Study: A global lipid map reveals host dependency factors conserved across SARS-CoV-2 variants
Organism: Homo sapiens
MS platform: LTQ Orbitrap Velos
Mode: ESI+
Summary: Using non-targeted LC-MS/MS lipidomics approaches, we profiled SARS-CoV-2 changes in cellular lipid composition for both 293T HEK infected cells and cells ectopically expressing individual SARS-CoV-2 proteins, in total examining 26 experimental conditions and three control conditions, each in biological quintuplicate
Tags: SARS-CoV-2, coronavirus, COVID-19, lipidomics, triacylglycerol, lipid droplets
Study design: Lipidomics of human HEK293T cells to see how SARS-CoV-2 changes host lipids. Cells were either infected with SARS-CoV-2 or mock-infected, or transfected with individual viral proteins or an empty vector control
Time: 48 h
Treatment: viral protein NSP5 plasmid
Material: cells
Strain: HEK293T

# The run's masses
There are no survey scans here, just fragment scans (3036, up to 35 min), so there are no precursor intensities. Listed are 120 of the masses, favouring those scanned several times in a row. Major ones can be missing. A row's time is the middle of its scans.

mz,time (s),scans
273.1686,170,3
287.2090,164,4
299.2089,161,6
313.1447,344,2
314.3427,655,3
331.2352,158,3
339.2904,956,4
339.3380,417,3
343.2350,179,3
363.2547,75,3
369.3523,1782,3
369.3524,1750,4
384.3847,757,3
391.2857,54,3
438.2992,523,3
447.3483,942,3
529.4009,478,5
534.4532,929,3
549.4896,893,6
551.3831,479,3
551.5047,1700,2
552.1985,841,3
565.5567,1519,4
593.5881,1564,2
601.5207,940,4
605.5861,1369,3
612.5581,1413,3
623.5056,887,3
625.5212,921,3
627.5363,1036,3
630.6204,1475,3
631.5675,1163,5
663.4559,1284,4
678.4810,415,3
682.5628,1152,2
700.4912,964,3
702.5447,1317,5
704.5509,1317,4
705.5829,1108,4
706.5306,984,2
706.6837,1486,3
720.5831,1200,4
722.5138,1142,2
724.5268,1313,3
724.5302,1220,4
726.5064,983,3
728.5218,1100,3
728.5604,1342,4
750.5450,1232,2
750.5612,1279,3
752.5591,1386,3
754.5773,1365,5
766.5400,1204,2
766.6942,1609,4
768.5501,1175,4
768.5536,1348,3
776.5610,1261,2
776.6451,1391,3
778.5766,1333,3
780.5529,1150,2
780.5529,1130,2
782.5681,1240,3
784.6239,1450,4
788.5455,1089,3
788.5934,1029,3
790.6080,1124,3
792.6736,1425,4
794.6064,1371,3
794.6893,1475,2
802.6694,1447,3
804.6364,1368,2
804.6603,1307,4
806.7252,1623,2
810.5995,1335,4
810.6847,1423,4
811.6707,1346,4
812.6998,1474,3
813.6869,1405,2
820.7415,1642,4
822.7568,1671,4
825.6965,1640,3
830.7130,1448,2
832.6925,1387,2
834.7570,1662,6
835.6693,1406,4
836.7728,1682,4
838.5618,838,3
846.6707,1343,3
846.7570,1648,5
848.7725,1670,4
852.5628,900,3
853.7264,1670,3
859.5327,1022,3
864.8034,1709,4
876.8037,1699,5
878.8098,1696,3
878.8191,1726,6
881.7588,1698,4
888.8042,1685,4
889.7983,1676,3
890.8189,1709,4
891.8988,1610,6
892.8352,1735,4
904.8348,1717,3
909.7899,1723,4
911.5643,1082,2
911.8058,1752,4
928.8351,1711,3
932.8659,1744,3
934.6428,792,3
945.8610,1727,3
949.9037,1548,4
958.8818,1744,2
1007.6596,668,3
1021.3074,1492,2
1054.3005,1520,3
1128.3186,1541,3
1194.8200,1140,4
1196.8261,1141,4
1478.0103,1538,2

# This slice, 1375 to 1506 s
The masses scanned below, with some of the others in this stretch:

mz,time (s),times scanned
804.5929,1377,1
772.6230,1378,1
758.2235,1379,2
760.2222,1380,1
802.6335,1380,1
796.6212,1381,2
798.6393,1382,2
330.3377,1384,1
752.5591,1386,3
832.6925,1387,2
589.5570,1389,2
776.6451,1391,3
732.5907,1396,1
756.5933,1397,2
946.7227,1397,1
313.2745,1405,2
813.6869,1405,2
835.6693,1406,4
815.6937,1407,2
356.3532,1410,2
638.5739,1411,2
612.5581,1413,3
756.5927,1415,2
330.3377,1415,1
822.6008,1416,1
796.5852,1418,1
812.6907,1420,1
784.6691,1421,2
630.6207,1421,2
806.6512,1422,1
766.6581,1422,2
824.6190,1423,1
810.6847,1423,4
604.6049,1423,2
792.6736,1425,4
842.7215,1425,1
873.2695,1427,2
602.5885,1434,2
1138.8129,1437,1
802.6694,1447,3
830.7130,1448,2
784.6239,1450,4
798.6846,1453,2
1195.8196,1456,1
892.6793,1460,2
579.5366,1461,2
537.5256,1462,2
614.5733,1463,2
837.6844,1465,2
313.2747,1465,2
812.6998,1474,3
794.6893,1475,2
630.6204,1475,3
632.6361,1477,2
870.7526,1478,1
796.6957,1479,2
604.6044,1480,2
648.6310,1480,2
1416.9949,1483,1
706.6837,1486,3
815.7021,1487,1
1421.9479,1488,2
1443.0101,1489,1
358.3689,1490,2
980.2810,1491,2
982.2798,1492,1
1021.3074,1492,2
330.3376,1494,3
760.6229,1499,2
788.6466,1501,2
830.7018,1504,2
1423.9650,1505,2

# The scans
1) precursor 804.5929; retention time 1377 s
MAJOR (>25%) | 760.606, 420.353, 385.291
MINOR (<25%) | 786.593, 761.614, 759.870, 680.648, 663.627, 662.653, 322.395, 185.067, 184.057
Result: Ion formula C47H83NO7P+; adduct and structure open. This scan alone may not settle the call. (p = 0.93).
Peak assignments:
- 385.291 = C29H37+

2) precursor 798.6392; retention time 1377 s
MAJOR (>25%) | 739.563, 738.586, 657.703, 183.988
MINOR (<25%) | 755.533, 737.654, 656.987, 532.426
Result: Tentative composition C46H89NO7P+. This scan alone may not settle the call.

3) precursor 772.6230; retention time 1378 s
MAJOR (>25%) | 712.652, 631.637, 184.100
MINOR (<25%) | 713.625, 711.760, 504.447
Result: Tentative composition C44H87NO7P+. This scan alone may not settle the call.

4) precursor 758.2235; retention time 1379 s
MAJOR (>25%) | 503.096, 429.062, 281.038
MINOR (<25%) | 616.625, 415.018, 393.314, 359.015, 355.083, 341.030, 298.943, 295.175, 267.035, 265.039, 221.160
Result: Likely siloxane background ion. This scan alone may not settle the call. (p = 0.93)

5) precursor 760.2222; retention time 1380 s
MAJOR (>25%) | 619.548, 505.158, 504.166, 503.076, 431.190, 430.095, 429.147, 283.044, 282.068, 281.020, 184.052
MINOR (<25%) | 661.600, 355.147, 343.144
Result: Likely siloxane background ion. This scan alone may not settle the call. (p = 0.93)

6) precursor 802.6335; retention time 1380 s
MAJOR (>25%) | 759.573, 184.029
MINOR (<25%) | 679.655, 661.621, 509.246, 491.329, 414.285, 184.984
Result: Tentative composition C45H89NO8P+.

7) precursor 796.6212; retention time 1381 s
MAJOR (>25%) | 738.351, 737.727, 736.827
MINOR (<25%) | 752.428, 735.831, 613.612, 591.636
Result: Tentative composition C44H88NNaO7P+. This scan alone may not settle the call. Some main peaks are unassigned, so the spectrum may be mixed.

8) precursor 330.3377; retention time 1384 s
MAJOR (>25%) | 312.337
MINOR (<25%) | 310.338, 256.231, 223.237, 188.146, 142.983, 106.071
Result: Tentative composition C20H44NO2+. Some main peaks are unassigned, so the spectrum may be mixed.

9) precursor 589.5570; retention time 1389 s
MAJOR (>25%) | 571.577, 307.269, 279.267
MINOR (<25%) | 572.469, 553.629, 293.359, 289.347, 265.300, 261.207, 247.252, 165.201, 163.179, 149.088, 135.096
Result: Tentative composition C39H73O3+. This scan alone may not settle the call. Some main peaks are unassigned, so the spectrum may be mixed.

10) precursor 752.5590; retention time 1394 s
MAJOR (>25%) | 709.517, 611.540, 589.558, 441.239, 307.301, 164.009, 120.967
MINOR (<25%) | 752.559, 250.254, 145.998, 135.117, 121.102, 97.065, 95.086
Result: Tentative composition C41H80NNaO7P+. This scan alone may not settle the call. (p = 0.70).
Peak assignments:
- 95.086 = C7H11+
- 97.065 = C6H9O+
- 121.102 = C9H13+
- 135.117 = C10H15+
- 145.998 = C2H6NNaO3P+
- 164.009 = C2H8NNaO4P+
- 250.254 = C17H32N+
- 307.301 = C21H39O+
- 441.239 = C21H39NaO6P+
- 589.558 = C39H73O3+
- 611.540 = C39H72NaO3+
- 709.517 = C39H75NaO7P+
- 752.559 = C41H80NNaO7P+ (precursor)

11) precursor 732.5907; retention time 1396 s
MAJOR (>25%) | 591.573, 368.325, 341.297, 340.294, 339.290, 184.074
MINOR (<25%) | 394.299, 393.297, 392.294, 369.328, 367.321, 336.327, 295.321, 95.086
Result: Tentative composition C41H83NO7P+. (p = 0.81).
Peak assignments:
- 95.086 = C7H11+
- 184.074 = C5H15NO4P+
- 336.327 = C22H42NO+
- 339.290 = C21H39O3+
- 367.321 = C23H43O3+
- 392.294 = C20H43NO4P+
- 591.573 = C39H75O3+

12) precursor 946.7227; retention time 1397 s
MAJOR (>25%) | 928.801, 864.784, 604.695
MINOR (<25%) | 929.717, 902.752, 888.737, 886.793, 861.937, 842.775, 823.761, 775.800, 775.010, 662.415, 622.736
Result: Tentative composition C52H100NO13+. This scan alone may not settle the call.

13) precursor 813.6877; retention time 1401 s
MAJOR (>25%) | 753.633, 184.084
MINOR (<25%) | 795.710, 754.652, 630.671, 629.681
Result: Lipid SM 42:2;O2 (C47H93N2O6P, [M+H]+); chains and positions are not fixed. This scan alone may not settle the call. (p = 0.91).
Peak assignments:
- 184.084 = C8H12N2O3+•
- 754.652 = C45H89NO5P+

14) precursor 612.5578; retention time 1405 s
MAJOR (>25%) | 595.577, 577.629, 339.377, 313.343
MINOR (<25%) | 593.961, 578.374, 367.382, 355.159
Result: Tentative composition C37H74NO5+. Some main peaks are unassigned, so the spectrum may be mixed.

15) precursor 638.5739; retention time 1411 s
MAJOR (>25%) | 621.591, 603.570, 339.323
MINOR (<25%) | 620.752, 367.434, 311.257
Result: Tentative composition C39H76NO5+. This scan alone may not settle the call. Some main peaks are unassigned, so the spectrum may be mixed.

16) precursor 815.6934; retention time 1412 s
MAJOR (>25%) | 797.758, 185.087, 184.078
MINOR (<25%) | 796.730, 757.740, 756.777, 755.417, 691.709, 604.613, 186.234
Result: Tentative composition C47H94N2O6P+. What was isolated is the M+2 isotope of that ion.

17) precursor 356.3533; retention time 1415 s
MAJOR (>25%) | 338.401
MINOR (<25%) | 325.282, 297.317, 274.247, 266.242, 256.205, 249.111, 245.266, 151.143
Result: Ion formula C22H46NO2+; adduct and structure open. Some main peaks are unassigned, so the spectrum may be mixed.

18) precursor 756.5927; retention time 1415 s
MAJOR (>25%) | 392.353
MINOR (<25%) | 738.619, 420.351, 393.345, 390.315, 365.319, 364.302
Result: Tentative composition C43H83NO7P+. (p = 0.79).
Peak assignments:
- 364.302 = C26H38N+
- 365.319 = C20H46O3P+
- 392.353 = C25H46NO2+

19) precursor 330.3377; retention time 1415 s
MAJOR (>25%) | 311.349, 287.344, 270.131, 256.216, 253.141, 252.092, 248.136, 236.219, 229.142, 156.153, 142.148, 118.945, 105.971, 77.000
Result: Tentative composition C20H44NO2+. Some main peaks are unassigned, so the spectrum may be mixed.

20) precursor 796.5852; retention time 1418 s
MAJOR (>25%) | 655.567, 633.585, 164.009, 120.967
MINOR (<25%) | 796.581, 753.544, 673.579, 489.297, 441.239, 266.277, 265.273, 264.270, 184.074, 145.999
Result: Tentative composition C43H84NNaO8P+. (p = 0.71).
Peak assignments:
- 145.999 = C2H6NNaO3P+
- 164.009 = C2H8NNaO4P+
- 264.270 = C18H34N+
- 441.239 = C21H39NaO6P+
- 633.585 = C41H77O4+
- 655.567 = C41H76NaO4+
- 753.544 = C41H79NaO8P+
- 796.581 = C43H84NNaO8P+ (precursor)

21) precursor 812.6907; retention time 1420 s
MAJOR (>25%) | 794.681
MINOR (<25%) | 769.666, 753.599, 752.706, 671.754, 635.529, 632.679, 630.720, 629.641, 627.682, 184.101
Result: Tentative composition C48H92NO8+. What was isolated is the M+2 isotope of that ion.

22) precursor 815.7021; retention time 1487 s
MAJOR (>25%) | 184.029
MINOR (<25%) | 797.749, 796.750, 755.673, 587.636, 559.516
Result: Tentative composition C47H96N2O6P+. This scan alone may not settle the call. (p = 0.85).
Peak assignments:
- 184.029 = C8H9O3P+•

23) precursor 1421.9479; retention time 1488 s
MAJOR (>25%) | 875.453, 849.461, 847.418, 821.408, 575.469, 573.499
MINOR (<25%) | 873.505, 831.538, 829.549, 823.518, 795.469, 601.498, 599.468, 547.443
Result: Tentative composition C77H140NaO17P2+. This ion alone may not settle the call. Some main peaks are unassigned, so the spectrum may be mixed.

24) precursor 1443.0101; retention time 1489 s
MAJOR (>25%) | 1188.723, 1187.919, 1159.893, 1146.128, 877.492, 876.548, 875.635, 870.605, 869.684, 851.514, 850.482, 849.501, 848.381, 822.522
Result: Tentative composition C79H146NO17P2+. Some main peaks are unassigned, so the spectrum may be mixed.

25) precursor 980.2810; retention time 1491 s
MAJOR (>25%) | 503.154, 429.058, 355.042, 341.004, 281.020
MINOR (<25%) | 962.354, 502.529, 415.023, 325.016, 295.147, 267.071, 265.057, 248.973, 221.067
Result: Likely siloxane background ion. This scan alone may not settle the call. (p = 0.93)

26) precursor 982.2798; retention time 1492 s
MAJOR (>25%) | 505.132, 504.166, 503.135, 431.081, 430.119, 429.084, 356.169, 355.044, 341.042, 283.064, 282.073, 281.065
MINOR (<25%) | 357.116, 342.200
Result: Likely siloxane background ion. This scan alone may not settle the call. (p = 0.93)

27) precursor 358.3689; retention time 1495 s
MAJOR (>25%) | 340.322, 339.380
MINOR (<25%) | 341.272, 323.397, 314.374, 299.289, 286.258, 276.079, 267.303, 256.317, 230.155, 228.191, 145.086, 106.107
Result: Tentative composition C22H48NO2+.

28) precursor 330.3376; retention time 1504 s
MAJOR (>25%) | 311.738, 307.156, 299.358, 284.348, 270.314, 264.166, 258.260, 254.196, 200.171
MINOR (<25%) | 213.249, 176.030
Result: Tentative composition C20H44NO2+. Some main peaks are unassigned, so the spectrum may be mixed.

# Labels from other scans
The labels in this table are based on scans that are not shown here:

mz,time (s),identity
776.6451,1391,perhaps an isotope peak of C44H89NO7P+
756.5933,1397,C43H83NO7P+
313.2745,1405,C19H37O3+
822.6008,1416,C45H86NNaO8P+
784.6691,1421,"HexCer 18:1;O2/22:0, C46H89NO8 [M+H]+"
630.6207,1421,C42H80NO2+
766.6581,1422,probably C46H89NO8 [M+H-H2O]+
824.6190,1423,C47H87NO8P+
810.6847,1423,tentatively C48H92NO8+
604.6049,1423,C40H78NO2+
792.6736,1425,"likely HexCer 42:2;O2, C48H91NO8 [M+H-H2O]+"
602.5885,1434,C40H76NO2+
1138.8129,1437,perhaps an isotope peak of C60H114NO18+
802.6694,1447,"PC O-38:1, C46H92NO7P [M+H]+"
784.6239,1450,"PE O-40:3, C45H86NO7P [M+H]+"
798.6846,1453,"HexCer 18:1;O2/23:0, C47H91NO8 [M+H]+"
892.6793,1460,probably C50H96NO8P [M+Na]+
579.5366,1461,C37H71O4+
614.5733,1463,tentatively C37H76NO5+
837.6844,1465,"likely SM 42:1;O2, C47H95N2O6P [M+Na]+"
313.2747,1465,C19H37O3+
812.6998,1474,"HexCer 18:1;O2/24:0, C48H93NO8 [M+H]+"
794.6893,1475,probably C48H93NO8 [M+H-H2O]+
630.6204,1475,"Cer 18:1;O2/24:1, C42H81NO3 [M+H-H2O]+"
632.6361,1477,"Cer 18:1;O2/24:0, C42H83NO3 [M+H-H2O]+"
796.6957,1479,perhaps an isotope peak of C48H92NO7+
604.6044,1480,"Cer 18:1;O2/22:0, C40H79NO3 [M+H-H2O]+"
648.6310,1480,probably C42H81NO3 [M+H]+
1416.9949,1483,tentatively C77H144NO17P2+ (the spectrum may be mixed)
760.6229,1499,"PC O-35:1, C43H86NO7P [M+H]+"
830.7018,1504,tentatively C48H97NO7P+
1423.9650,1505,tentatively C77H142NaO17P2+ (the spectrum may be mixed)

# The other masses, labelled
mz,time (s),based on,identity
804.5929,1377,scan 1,probably C47H83NO7P+
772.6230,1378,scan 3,tentatively C44H87NO7P+
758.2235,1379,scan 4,probably a siloxane background ion
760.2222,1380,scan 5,probably a siloxane background ion
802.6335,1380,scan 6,tentatively C45H89NO8P+
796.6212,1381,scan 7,tentatively C44H88NNaO7P+ (the spectrum may be mixed)
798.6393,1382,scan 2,tentatively C46H89NO7P+
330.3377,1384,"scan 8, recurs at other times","tentatively C20H44NO2+ (the spectrum may be mixed) (perhaps background, or a peak's tail)"
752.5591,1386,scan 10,tentatively C41H80NNaO7P+
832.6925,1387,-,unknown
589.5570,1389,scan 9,tentatively C39H73O3+ (the spectrum may be mixed)
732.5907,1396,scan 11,tentatively C41H83NO7P+
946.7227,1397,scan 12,tentatively C52H100NO13+
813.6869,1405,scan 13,"likely SM 42:2;O2, C47H93N2O6P [M+H]+"
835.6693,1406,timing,probably [M+Na]+ of the molecule that gives 813.6869 (likely SM 42:2;O2)
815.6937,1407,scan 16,perhaps an isotope peak of C47H94N2O6P+
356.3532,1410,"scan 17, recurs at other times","probably C22H46NO2+ (the spectrum may be mixed) (perhaps background, or a peak's tail)"
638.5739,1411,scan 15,tentatively C39H76NO5+ (the spectrum may be mixed)
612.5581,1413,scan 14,tentatively C37H74NO5+ (the spectrum may be mixed)
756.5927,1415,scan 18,tentatively C43H83NO7P+
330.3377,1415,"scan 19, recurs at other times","tentatively C20H44NO2+ (the spectrum may be mixed) (perhaps background, or a peak's tail)"
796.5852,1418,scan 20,tentatively C43H84NNaO8P+
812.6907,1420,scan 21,perhaps an isotope peak of C48H92NO8+
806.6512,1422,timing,probably [M+Na]+ of the molecule that gives 784.6691 (HexCer 18:1;O2/22:0)
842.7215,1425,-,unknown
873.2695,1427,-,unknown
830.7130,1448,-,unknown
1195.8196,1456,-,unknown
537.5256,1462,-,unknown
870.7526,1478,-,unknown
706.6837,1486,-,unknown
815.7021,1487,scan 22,tentatively C47H96N2O6P+
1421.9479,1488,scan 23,tentatively C77H140NaO17P2+ (the spectrum may be mixed)
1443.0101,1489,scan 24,tentatively C79H146NO17P2+ (the spectrum may be mixed)
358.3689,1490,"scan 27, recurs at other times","tentatively C22H48NO2+ (perhaps background, or a peak's tail)"
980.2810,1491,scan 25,probably a siloxane background ion
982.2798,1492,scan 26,probably a siloxane background ion
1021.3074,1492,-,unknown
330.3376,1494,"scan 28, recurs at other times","tentatively C20H44NO2+ (the spectrum may be mixed) (perhaps background, or a peak's tail)"
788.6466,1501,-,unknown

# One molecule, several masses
- At 1405 s, 2 masses probably come from one molecule, likely SM 42:2;O2 (C47H93N2O6P): 813.6869 [M+H]+ and 835.6693 [M+Na]+.
- At 1421 s, 2 masses probably come from one molecule, HexCer 18:1;O2/22:0 (C46H89NO8): 784.6691 [M+H]+ and 806.6512 [M+Na]+.